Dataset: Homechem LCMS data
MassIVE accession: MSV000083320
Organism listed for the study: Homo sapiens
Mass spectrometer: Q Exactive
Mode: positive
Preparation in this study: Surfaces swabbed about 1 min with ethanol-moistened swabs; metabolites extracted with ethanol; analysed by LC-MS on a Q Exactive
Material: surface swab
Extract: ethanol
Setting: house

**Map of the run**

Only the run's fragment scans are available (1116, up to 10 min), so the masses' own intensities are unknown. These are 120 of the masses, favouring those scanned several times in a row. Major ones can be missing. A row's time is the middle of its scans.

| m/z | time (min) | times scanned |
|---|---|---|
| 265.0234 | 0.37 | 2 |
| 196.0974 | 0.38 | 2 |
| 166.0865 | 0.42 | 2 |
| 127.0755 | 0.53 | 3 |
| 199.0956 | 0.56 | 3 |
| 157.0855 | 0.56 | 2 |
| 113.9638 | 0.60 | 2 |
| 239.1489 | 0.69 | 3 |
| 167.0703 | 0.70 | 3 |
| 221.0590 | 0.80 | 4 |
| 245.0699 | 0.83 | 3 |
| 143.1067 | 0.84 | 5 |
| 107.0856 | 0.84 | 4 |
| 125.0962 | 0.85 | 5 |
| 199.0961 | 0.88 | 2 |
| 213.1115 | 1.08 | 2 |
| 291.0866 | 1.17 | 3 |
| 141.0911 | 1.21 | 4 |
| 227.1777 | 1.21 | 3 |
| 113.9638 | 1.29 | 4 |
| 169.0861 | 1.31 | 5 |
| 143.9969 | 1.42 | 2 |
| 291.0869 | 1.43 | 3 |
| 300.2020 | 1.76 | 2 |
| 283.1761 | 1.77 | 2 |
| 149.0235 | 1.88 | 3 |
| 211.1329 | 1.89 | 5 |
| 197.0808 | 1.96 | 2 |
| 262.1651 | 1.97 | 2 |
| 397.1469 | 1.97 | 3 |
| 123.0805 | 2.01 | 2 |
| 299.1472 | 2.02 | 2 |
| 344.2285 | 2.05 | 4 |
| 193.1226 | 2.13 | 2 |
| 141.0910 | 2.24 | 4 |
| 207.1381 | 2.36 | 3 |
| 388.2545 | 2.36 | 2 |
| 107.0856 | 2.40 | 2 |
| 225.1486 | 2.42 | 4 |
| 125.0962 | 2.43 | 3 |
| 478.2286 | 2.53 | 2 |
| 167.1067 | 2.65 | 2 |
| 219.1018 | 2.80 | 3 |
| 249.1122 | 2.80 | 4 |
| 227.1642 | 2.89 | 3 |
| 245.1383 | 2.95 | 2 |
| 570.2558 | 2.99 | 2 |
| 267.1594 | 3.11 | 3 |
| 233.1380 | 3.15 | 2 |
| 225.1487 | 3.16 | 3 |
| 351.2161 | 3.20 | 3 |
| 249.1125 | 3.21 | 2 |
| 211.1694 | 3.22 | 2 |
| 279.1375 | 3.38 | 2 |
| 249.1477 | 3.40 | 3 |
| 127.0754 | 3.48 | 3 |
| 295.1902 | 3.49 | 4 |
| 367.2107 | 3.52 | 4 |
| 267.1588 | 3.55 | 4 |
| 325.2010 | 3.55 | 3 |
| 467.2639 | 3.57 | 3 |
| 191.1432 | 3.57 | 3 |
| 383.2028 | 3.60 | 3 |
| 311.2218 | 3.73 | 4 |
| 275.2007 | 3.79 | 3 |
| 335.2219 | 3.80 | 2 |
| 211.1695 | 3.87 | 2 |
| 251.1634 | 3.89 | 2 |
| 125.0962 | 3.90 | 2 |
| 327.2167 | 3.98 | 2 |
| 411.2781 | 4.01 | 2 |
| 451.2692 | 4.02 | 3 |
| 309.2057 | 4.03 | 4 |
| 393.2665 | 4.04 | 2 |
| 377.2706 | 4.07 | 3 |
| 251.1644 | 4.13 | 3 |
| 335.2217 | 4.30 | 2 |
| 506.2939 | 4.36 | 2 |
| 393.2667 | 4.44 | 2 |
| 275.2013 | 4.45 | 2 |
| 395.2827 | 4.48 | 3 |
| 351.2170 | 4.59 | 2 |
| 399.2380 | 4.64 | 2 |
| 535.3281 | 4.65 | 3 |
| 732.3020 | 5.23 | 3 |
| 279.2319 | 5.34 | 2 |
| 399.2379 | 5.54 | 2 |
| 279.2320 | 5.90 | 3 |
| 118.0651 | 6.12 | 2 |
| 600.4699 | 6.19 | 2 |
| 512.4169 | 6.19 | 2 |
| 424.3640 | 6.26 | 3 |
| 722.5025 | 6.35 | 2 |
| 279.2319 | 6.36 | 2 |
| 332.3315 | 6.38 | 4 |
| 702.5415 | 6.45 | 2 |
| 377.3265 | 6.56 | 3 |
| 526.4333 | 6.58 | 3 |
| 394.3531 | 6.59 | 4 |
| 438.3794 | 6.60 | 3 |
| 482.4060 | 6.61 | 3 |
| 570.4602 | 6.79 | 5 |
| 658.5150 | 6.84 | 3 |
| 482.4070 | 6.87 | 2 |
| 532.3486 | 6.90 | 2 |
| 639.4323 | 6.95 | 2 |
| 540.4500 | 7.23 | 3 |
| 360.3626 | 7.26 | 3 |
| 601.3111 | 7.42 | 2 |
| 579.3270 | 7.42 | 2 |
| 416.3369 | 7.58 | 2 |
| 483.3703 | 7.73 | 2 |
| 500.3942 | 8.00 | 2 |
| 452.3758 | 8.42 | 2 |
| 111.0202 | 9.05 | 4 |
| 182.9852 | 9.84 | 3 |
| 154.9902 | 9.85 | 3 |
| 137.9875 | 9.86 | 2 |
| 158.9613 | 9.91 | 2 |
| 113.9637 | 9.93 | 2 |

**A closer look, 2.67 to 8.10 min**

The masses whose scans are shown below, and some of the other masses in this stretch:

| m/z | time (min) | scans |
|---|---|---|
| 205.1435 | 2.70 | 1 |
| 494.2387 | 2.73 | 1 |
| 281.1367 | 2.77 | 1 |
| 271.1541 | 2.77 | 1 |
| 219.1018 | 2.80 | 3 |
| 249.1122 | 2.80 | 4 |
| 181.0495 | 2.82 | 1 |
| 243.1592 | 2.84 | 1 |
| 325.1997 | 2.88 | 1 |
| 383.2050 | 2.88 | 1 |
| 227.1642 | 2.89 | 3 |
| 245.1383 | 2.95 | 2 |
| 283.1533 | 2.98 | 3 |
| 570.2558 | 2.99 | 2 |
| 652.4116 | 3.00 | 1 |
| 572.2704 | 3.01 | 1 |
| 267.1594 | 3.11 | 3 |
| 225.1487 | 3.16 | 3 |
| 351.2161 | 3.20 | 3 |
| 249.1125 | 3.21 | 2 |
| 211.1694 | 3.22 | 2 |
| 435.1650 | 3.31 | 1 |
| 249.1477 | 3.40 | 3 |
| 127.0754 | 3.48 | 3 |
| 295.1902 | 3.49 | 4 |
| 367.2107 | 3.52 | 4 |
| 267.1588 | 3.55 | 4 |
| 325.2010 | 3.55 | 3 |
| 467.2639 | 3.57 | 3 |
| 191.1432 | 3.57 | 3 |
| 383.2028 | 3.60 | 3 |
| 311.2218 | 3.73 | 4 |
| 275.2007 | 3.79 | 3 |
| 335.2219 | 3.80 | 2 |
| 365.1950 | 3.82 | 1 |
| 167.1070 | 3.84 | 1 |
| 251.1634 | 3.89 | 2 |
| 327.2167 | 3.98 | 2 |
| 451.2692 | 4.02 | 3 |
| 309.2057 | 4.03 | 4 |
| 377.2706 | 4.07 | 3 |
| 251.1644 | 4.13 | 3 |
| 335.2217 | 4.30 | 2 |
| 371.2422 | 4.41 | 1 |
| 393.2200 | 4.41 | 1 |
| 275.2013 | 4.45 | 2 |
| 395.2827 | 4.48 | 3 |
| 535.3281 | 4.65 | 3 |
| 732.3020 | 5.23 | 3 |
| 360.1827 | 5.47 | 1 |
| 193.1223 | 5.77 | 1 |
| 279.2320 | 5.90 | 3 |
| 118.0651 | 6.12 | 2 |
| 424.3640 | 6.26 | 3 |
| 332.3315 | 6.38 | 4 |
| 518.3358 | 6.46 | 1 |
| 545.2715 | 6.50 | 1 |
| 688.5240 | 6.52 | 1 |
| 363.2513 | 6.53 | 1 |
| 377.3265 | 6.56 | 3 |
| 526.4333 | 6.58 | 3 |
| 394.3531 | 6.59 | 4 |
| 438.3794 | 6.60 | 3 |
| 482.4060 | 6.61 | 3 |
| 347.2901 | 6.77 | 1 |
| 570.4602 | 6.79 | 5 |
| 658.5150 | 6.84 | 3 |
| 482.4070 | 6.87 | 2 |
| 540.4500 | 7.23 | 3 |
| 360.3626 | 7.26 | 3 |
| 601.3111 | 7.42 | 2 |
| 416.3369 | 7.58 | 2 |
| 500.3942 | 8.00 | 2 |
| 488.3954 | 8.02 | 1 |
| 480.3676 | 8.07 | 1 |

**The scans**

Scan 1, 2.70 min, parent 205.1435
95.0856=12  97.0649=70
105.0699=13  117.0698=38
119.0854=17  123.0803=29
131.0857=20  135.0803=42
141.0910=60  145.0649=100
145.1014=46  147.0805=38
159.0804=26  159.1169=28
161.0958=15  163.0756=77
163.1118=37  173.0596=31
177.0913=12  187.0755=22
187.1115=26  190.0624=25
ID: Ion C10H21O4+, likely [M+H]+ of C10H20O4; structure open.

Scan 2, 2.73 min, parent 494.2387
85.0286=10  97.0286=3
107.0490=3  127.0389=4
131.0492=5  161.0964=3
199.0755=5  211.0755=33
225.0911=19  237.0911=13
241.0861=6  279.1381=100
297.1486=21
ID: Ion C25H36NO9+, likely [M+NH4]+ of C25H32O9; structure open. Much of the strong signal is not assigned to this ion.

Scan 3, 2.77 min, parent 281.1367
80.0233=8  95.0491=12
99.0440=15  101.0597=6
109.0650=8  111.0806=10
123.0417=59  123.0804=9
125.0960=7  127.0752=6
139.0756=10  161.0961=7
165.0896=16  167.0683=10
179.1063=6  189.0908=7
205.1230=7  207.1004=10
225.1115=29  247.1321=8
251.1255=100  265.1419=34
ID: Ion C13H22NaO5+, likely [M+Na]+ of C13H22O5; structure open. This scan alone may not settle the call. Confidence 0.74.
Peak formulas, by exact mass: m/z 95.0491 C6H7O+ | m/z 99.0440 C5H7O2+ | m/z 101.0597 C5H9O2+ | m/z 109.0650 C7H9O+ | m/z 111.0806 C7H11O+ | m/z 123.0417 C5H8NaO2+ | m/z 123.0804 C8H11O+ | m/z 125.0960 C8H13O+ | m/z 127.0752 C7H11O2+ | m/z 139.0756 C8H11O2+ | m/z 161.0961 C11H13O+ | m/z 165.0896 C8H14NaO2+ | m/z 167.0683 C7H12NaO3+ | m/z 179.1063 C11H15O2+ | m/z 189.0908 C12H13O2+ | m/z 205.1230 C13H17O2+ | m/z 225.1115 C12H17O4+ | m/z 251.1255 C12H20NaO4+ loss of CH2O

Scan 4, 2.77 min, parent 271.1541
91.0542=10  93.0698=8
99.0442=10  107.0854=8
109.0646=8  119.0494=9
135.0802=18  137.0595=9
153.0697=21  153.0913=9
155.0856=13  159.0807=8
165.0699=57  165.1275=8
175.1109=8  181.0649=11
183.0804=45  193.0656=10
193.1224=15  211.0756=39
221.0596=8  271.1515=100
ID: Low-mass fragments fit 165.1275 C11H17O+, 153.0913 C9H13O2+, 135.0802 C9H11O+, 109.0646 C7H9O+, 107.0854 C8H11+, 99.0442 C5H7O2+, 93.0698 C7H9+, 91.0542 C7H7+. Often a marker: 91.0542 (benzyl or tropylium); isomers are possible.

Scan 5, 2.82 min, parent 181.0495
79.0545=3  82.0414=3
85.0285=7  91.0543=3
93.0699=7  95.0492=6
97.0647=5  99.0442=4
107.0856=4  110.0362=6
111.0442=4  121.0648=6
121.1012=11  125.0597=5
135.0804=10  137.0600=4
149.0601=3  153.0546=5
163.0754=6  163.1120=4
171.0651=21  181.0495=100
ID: The ion is C9H9O4+. Confidence 1.00.
Peak formulas, by exact mass: m/z 79.0545 C6H7+ | m/z 85.0285 C4H5O2+ loss of C5H4O2 | m/z 91.0543 C7H7+ loss of C2H2O4 | m/z 93.0699 C7H9+ loss of C2O4 | m/z 95.0492 C6H7O+ loss of C3H2O3 | m/z 97.0647 C6H9O+ loss of C3O3 | m/z 99.0442 C5H7O2+ loss of C4H2O2 | m/z 110.0362 C6H6O2+• | m/z 111.0442 C6H7O2+ loss of C3H2O2 | m/z 125.0597 C7H9O2+ loss of C2O2 | m/z 137.0600 C8H9O2+ loss of CO2 | m/z 153.0546 C8H9O3+ loss of CO | m/z 181.0495 precursor

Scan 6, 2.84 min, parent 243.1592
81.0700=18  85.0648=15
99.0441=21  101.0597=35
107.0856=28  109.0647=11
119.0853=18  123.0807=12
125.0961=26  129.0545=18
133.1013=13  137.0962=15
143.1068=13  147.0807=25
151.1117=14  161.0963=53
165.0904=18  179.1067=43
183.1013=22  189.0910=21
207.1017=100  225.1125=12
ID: Ion C13H23O4+, likely [M+H]+ of C13H22O4; structure open. Confidence 0.88.
Peak formulas, by exact mass: m/z 81.0700 C6H9+ | m/z 85.0648 C5H9O+ | m/z 99.0441 C5H7O2+ | m/z 101.0597 C5H9O2+ | m/z 107.0856 C8H11+ | m/z 109.0647 C7H9O+ | m/z 119.0853 C9H11+ | m/z 123.0807 C8H11O+ | m/z 125.0961 C8H13O+ | m/z 129.0545 C6H9O3+ | m/z 133.1013 C10H13+ | m/z 137.0962 C9H13O+ | m/z 143.1068 C8H15O2+ | m/z 147.0807 C10H11O+ | m/z 151.1117 C10H15O+ loss of C3H8O3 | m/z 161.0963 C11H13O+ | m/z 165.0904 C10H13O2+ | m/z 179.1067 C11H15O2+ | m/z 183.1013 C10H15O3+ loss of C3H8O

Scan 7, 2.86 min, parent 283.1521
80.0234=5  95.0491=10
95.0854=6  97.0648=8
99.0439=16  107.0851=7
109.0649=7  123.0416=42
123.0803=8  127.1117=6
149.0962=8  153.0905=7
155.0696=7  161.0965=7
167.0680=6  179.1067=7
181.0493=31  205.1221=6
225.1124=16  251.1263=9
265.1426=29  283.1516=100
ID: Neutral losses: H2O to 265.1426, CH4O to 251.1263. Low-mass fragments fit 127.1117 C8H15O+, 123.0803 C8H11O+, 107.0851 C8H11+, 99.0439 C5H7O2+, 97.0648 C6H9O+, 95.0854 C7H11+, 95.0491 C6H7O+.

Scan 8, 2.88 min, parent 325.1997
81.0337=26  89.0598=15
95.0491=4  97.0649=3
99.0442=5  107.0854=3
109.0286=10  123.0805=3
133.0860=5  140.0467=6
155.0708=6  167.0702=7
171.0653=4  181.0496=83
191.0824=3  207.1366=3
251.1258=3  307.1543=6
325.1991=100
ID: Low-mass fragments fit 155.0708 C8H11O3+, 133.0860 C6H13O3+, 109.0286 C6H5O2+, 99.0442 C5H7O2+, 89.0598 C4H9O2+, 81.0337 C5H5O+. Often a marker: 89.0598 (polyethylene glycol unit); isomers are possible.

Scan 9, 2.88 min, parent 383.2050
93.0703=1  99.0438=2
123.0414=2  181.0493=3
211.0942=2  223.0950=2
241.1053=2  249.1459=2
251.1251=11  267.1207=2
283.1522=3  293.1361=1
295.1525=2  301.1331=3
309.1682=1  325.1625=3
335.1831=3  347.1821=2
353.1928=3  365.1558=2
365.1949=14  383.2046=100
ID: Ion C18H32NaO7+, likely [M+Na]+ of C18H32O7; structure open. Confidence 0.77.
Peak formulas, by exact mass: m/z 93.0703 C7H9+ | m/z 99.0438 C5H7O2+ | m/z 123.0414 C5H8NaO2+ | m/z 181.0493 C9H9O4+ | m/z 211.0942 C9H16NaO4+ | m/z 223.0950 C10H16NaO4+ | m/z 241.1053 C10H18NaO5+ | m/z 249.1459 C13H22NaO3+ | m/z 251.1251 C12H20NaO4+ | m/z 267.1207 C12H20NaO5+ | m/z 283.1522 C13H24NaO5+ | m/z 293.1361 C14H22NaO5+ loss of C4H10O2 | m/z 295.1525 C14H24NaO5+ loss of C4H8O2 | m/z 309.1682 C15H26NaO5+ loss of C3H6O2 | m/z 325.1625 C15H26NaO6+ loss of C3H6O | m/z 335.1831 C17H28NaO5+ loss of CH4O2 | m/z 353.1928 C17H30NaO6+ loss of CH2O | m/z 365.1949 C18H30NaO6+ loss of H2O | m/z 383.2046 precursor

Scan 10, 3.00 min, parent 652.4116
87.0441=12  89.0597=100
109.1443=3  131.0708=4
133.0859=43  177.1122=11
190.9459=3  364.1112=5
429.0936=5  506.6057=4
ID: [M+NH4]+ of C28H58O15, probably HO-PEG14-OH, OCCOCCOCCOCCOCCOCCOCCOCCOCCOCCOCCOCCOCCOCCO. Confidence 0.85.
Peak formulas, by exact mass: m/z 87.0441 C4H7O2+ | m/z 89.0597 C4H9O2+ | m/z 133.0859 C6H13O3+ | m/z 177.1122 C8H17O4+
Possible structures for C28H58O15 [M+NH4]+ (probability): 0.85 HO-PEG14-OH, OCCOCCOCCOCCOCCOCCOCCOCCOCCOCCOCCOCCOCCOCCO | 0.15 not listed

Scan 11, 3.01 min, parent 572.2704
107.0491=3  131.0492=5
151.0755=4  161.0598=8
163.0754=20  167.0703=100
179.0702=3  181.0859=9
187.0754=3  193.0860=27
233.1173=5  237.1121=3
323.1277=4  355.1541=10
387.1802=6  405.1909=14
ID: Tentatively Ssioriside, COc1cc(CC(CO)C(COC2OCC(O)C(O)C2O)Cc2cc(OC)c(O)c(OC)c2)cc(OC)c1O or a related isomer (C27H38O12, [M+NH4]+). Confidence 0.69. Likely class: Lignan glycosides.
Peak formulas, by exact mass: m/z 131.0492 C9H7O+ | m/z 161.0598 C10H9O2+ | m/z 163.0754 C10H11O2+ | m/z 167.0703 C9H11O3+ | m/z 181.0859 C10H13O3+ | m/z 193.0860 C11H13O3+ | m/z 233.1173 C14H17O3+ | m/z 405.1909 C22H29O7+

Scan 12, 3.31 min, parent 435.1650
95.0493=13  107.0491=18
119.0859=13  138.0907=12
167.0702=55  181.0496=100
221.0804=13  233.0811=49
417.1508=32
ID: Tentatively Ciwujiatone, COc1cc(C(=O)C2COC(c3cc(OC)c(O)c(OC)c3)C2CO)cc(OC)c1O (C22H26O9, [M+H]+). Confidence 0.62. Likely class: Furanoid lignans.
Peak formulas, by exact mass: m/z 95.0493 C6H7O+ | m/z 107.0491 C7H7O+ | m/z 119.0859 C9H11+ | m/z 167.0702 C9H11O3+ | m/z 181.0496 C9H9O4+ | m/z 221.0804 C12H13O4+ | m/z 233.0811 C13H13O4+
Possible structures for C22H26O9 [M+H]+ (probability): 0.62 Ciwujiatone, COc1cc(C(=O)C2COC(c3cc(OC)c(O)c(OC)c3)C2CO)cc(OC)c1O | 0.38 not listed

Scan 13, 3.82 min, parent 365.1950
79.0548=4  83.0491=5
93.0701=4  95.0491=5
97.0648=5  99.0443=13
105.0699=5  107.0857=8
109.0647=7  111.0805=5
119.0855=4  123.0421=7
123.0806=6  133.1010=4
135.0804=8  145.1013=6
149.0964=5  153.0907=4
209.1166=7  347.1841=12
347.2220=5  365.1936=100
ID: Candidate ion formulas, none certain: C18H30NaO6+, score 0.13; C19H26N4NaO2+, score 0.11. Neutral losses: H2O to 347.1841. Low-mass fragments fit 149.0964 C10H13O+, 145.1013 C11H13+, 135.0804 C9H11O+, 133.1010 C10H13+, 123.0806 C8H11O+, 119.0855 C9H11+, 111.0805 C7H11O+, 109.0647 C7H9O+, 107.0857 C8H11+, 105.0699 C8H9+, 99.0443 C5H7O2+, 97.0648 C6H9O+, 95.0491 C6H7O+, 93.0701 C7H9+, 83.0491 C5H7O+, 79.0548 C6H7+.

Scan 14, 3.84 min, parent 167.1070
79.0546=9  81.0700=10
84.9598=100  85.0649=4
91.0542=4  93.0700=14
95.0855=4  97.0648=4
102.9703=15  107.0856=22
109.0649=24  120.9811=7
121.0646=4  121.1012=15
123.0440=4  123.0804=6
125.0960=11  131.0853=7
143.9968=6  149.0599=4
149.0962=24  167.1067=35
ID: Ion C10H15O2+, likely [M+H]+ of C10H14O2; structure open.

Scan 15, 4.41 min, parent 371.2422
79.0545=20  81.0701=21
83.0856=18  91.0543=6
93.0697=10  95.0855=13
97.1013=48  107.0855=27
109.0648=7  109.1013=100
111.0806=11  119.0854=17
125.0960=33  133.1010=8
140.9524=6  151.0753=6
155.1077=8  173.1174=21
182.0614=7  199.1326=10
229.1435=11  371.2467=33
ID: Ion formula probably C20H35O6+. This ion alone may not settle the call. Confidence 0.84.
Peak formulas, by exact mass: m/z 79.0545 C6H7+ | m/z 81.0701 C6H9+ | m/z 83.0856 C6H11+ | m/z 91.0543 C7H7+ | m/z 93.0697 C7H9+ | m/z 95.0855 C7H11+ | m/z 97.1013 C7H13+ | m/z 107.0855 C8H11+ | m/z 109.0648 C7H9O+ | m/z 109.1013 C8H13+ | m/z 111.0806 C7H11O+ | m/z 119.0854 C9H11+ | m/z 125.0960 C8H13O+ | m/z 133.1010 C10H13+ | m/z 151.0753 C9H11O2+ | m/z 155.1077 C9H15O2+ | m/z 173.1174 C9H17O3+ | m/z 199.1326 C11H19O3+ | m/z 229.1435 C12H21O4+ | m/z 371.2467 precursor

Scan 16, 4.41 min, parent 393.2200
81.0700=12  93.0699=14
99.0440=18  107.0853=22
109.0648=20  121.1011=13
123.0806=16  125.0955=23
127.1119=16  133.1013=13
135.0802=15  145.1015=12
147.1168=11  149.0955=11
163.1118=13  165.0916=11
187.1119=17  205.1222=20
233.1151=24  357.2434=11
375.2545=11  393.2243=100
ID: Neutral losses: HCl to 357.2434. Low-mass fragments fit 165.0916 C10H13O2+, 163.1118 C11H15O+, 147.1168 C11H15+, 145.1015 C11H13+, 135.0802 C9H11O+, 133.1013 C10H13+, 127.1119 C8H15O+, 123.0806 C8H11O+, 121.1011 C9H13+, 109.0648 C7H9O+, 107.0853 C8H11+, 99.0440 C5H7O2+, 93.0699 C7H9+, 81.0700 C6H9+.

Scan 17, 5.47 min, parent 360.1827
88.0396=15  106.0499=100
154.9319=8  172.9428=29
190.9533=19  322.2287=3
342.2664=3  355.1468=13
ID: Low-mass fragments fit 106.0499 C3H8NO3+, 88.0396 C3H6NO2+.

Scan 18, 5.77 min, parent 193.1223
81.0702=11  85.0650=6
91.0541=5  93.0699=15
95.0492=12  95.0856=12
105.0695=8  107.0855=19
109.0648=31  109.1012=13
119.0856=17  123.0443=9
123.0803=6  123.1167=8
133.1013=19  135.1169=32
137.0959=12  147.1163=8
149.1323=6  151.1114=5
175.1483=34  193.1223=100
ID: The ion is C12H17O2+. Confidence 1.00.
Peak formulas, by exact mass: m/z 81.0702 C6H9+ | m/z 85.0650 C5H9O+ | m/z 91.0541 C7H7+ | m/z 93.0699 C7H9+ | m/z 95.0492 C6H7O+ loss of C6H10O | m/z 95.0856 C7H11+ loss of C5H6O2 | m/z 105.0695 C8H9+ loss of C4H8O2 | m/z 107.0855 C8H11+ loss of C4H6O2 | m/z 109.0648 C7H9O+ loss of C5H8O | m/z 109.1012 C8H13+ loss of C4H4O2 | m/z 119.0856 C9H11+ loss of C3H6O2 | m/z 123.0443 C7H7O2+ loss of C5H10 | m/z 123.0803 C8H11O+ loss of C4H6O | m/z 123.1167 C9H15+ loss of C3H2O2 | m/z 133.1013 C10H13+ loss of C2H4O2 | m/z 135.1169 C10H15+ loss of C2H2O2 | m/z 137.0959 C9H13O+ loss of C3H4O | m/z 147.1163 C11H15+ loss of CH2O2 | m/z 149.1323 C11H17+ loss of CO2 | m/z 151.1114 C10H15O+ loss of C2H2O | m/z 193.1223 precursor

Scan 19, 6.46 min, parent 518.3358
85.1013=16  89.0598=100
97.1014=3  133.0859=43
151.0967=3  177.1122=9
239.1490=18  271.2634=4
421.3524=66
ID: [M+NH4]+ of C23H48O9S; probably CCCCCCCCCCCCCOCCOCCOCCOCCOCCOS(=O)(=O)O or a near isomer. Confidence 0.70. Likely class: Organic sulfuric acids and derivatives.
Peak formulas, by exact mass: m/z 85.1013 C6H13+ | m/z 89.0598 C4H9O2+ | m/z 133.0859 C6H13O3+ | m/z 177.1122 C8H17O4+ | m/z 239.1490 C10H23O6+ | m/z 271.2634 C17H35O2+ | m/z 421.3524 C23H49O6+ loss of H3NO3S

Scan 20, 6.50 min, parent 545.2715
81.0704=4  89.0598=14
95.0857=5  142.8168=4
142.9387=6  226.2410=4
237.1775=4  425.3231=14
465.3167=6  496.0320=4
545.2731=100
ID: Elutes with scan 19, and the two masses fit one molecule, C23H48O9S, as [M+NH4]+ there and [M+2Na-H]+ here. Going by this scan only: Ion formula probably C28H42NaO9+. This ion alone may not settle the call.

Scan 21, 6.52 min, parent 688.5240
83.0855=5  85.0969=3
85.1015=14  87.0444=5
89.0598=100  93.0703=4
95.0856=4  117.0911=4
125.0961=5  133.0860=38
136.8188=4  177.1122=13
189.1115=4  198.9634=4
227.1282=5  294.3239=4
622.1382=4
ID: Ion C34H74NO12+, likely [M+NH4]+ of C34H70O12; structure open. Confidence 0.84.
Peak formulas, by exact mass: m/z 83.0855 C6H11+ | m/z 85.1015 C6H13+ | m/z 87.0444 C4H7O2+ | m/z 89.0598 C4H9O2+ | m/z 95.0856 C7H11+ | m/z 125.0961 C8H13O+ | m/z 133.0860 C6H13O3+ | m/z 177.1122 C8H17O4+ | m/z 189.1115 C9H17O4+ | m/z 227.1282 C12H19O4+
Possible structures for C34H70O12 [M+NH4]+ (probability): 0.36 CCCCCCCCCCCCOCCOCCOCCOCCOCCOCCOCCOCCOCCOCCOCCO | 0.04 CCCCCCCCCCC(C)OCCOCCOCCOCCOCCOCCOCCOCCOCCOCCOCCO (in silico) | 0.60 not listed

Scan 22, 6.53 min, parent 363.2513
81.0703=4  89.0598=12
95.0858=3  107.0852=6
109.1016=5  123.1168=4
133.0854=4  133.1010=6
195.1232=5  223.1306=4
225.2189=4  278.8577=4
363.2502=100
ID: Ion C20H36NaO4+, likely [M+Na]+ of C20H36O4; structure open. This ion alone may not settle the call. Confidence 0.71.
Peak formulas, by exact mass: m/z 81.0703 C6H9+ | m/z 95.0858 C7H11+ | m/z 107.0852 C8H11+ | m/z 109.1016 C8H13+ | m/z 123.1168 C9H15+ | m/z 133.1010 C10H13+ | m/z 223.1306 C11H20NaO3+ | m/z 363.2502 precursor

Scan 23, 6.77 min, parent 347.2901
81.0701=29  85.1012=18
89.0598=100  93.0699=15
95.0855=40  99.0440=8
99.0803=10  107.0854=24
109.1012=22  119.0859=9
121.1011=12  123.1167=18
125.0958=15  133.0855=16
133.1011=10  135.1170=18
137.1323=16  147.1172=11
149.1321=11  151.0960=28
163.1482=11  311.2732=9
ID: Candidate ion formulas, none certain: C18H39N2O4+, score 0.36. Low-mass fragments fit 147.1172 C11H15+, 137.1323 C10H17+, 135.1170 C10H15+, 133.1011 C10H13+, 125.0958 C8H13O+, 123.1167 C9H15+, 121.1011 C9H13+, 119.0859 C9H11+, 109.1012 C8H13+, 107.0854 C8H11+, 99.0803 C6H11O+, 99.0440 C5H7O2+, 95.0855 C7H11+, 93.0699 C7H9+, 89.0598 C4H9O2+, 85.1012 C6H13+, 81.0701 C6H9+. Often a marker: 89.0598 (polyethylene glycol unit); isomers are possible.

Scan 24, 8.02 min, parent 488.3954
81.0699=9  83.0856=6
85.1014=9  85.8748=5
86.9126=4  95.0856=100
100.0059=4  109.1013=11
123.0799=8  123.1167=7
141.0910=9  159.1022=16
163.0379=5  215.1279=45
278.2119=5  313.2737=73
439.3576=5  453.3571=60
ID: Ion formula probably C27H54NO6+.
Peak formulas, by exact mass: m/z 81.0699 C6H9+ | m/z 83.0856 C6H11+ | m/z 85.1014 C6H13+ | m/z 95.0856 C7H11+ | m/z 109.1013 C8H13+ | m/z 123.0799 C8H11O+ | m/z 123.1167 C9H15+ | m/z 141.0910 C8H13O2+ | m/z 159.1022 C8H15O3+ | m/z 215.1279 C11H19O4+ | m/z 313.2737 C19H37O3+ | m/z 453.3571 C27H49O5+ loss of H2O + NH3

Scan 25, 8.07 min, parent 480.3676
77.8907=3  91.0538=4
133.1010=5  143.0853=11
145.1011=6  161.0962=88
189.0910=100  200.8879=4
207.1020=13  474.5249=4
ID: Ion formula probably C28H50NO5+. Confidence 0.66.
Peak formulas, by exact mass: m/z 133.1010 C10H13+ | m/z 143.0853 C11H11+ | m/z 145.1011 C11H13+ | m/z 161.0962 C11H13O+ | m/z 189.0910 C12H13O2+ | m/z 207.1020 C12H15O3+
Possible structures for C28H46O5 [M+NH4]+ (probability): 0.10 CCCC=C1OC(=O)C2=C1CCC(O)C2OC(=O)CCCCCCCCCCCCCCC | 0.07 CCCC=C1OC(=O)C2=C1CCC(OC(=O)CCCCCCCCCCCCCCC)C2O | 0.83 not listed

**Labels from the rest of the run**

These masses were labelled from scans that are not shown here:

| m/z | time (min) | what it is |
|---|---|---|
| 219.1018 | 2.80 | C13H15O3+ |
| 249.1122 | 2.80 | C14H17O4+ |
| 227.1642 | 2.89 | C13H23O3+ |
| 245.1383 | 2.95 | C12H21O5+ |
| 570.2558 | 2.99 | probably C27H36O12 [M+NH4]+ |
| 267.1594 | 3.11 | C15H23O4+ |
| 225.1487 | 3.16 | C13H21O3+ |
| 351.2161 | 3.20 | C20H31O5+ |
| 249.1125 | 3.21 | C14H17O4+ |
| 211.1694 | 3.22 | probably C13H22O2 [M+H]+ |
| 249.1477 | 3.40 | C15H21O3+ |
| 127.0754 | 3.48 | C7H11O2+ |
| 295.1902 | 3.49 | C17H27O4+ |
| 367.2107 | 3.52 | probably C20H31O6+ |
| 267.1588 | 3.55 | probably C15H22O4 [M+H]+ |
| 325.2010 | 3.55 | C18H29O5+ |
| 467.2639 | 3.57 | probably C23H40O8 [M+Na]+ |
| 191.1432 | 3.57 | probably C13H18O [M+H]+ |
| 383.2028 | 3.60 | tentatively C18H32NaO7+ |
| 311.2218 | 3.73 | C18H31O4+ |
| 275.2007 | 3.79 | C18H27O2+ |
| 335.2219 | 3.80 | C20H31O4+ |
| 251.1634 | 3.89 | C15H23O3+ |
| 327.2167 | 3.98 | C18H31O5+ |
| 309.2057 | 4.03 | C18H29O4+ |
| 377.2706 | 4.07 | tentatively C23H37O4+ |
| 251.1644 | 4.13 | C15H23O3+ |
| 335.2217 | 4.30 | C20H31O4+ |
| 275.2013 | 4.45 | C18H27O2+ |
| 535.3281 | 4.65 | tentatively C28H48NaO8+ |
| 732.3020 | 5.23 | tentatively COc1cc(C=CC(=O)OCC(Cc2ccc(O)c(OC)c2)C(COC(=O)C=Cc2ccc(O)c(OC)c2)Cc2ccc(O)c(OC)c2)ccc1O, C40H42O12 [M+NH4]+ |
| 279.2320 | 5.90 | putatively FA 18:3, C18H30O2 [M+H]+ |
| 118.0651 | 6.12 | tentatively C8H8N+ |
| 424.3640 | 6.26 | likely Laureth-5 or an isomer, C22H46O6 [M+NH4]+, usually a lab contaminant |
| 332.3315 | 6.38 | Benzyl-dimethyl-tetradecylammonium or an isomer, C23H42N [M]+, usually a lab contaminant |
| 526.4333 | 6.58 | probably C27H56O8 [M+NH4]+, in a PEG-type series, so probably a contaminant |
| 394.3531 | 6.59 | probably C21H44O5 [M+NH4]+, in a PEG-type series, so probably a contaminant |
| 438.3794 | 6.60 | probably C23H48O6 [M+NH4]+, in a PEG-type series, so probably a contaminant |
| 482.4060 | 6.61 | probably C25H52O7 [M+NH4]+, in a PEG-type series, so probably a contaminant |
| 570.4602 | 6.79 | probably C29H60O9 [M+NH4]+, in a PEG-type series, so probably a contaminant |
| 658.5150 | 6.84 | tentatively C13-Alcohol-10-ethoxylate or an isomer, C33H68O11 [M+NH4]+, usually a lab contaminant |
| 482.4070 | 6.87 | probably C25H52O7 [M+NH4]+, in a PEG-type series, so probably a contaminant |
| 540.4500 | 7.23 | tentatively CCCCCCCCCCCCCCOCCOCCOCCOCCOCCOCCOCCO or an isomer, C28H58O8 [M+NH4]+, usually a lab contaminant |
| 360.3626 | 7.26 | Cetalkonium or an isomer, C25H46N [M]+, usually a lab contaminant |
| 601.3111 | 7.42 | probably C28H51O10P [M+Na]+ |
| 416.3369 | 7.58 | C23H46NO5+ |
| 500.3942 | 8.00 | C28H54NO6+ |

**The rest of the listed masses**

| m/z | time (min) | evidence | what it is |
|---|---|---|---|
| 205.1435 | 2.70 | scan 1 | probably C10H20O4 [M+H]+ |
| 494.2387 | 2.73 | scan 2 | probably C25H32O9 [M+NH4]+ (the spectrum may be mixed) |
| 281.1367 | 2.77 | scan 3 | probably C13H22O5 [M+Na]+ |
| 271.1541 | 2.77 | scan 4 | unknown |
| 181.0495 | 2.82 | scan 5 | C9H9O4+ |
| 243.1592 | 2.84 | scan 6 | probably C13H22O4 [M+H]+ |
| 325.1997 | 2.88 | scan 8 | unknown |
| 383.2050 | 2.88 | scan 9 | probably C18H32O7 [M+Na]+ |
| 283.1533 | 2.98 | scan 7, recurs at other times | unknown (perhaps background, or a peak's tail) |
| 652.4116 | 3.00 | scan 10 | likely HO-PEG14-OH, C28H58O15 [M+NH4]+, usually a lab contaminant |
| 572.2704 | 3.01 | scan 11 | tentatively Ssioriside or an isomer, C27H38O12 [M+NH4]+ |
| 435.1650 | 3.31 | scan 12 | tentatively Ciwujiatone, C22H26O9 [M+H]+ |
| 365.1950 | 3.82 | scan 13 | unknown |
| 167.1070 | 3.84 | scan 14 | probably C10H14O2 [M+H]+ |
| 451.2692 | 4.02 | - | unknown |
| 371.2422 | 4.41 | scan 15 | tentatively C20H35O6+ |
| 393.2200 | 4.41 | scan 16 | unknown |
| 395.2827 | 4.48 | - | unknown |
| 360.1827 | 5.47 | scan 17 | unknown |
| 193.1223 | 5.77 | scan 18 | C12H17O2+ |
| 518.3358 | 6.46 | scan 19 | likely CCCCCCCCCCCCCOCCOCCOCCOCCOCCOS(=O)(=O)O or an isomer, C23H48O9S [M+NH4]+, usually a lab contaminant |
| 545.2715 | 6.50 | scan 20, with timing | tentatively C28H42NaO9+, though it may just be [M+2Na-H]+ of the molecule that gives 518.3358 (likely CCCCCCCCCCCCCOCCOCCOCCOCCOCCOS(=O)(=O)O or an isomer), usually a lab contaminant |
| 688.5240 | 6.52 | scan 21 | probably C34H70O12 [M+NH4]+, in a PEG-type series, so probably a contaminant |
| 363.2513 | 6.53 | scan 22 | probably C20H36O4 [M+Na]+ |
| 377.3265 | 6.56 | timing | probably [M+H]+ of the molecule that gives 394.3531 (C21H44O5), in a PEG-type series, so probably a contaminant |
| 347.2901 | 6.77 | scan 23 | unknown |
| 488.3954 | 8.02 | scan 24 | tentatively C27H54NO6+ |
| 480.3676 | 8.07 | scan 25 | tentatively C28H50NO5+ |

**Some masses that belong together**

- At 6.59 min, 2 masses probably come from one molecule, C21H44O5, in a PEG-type series, so probably a contaminant: 394.3531 [M+NH4]+ and 377.3265 [M+H]+.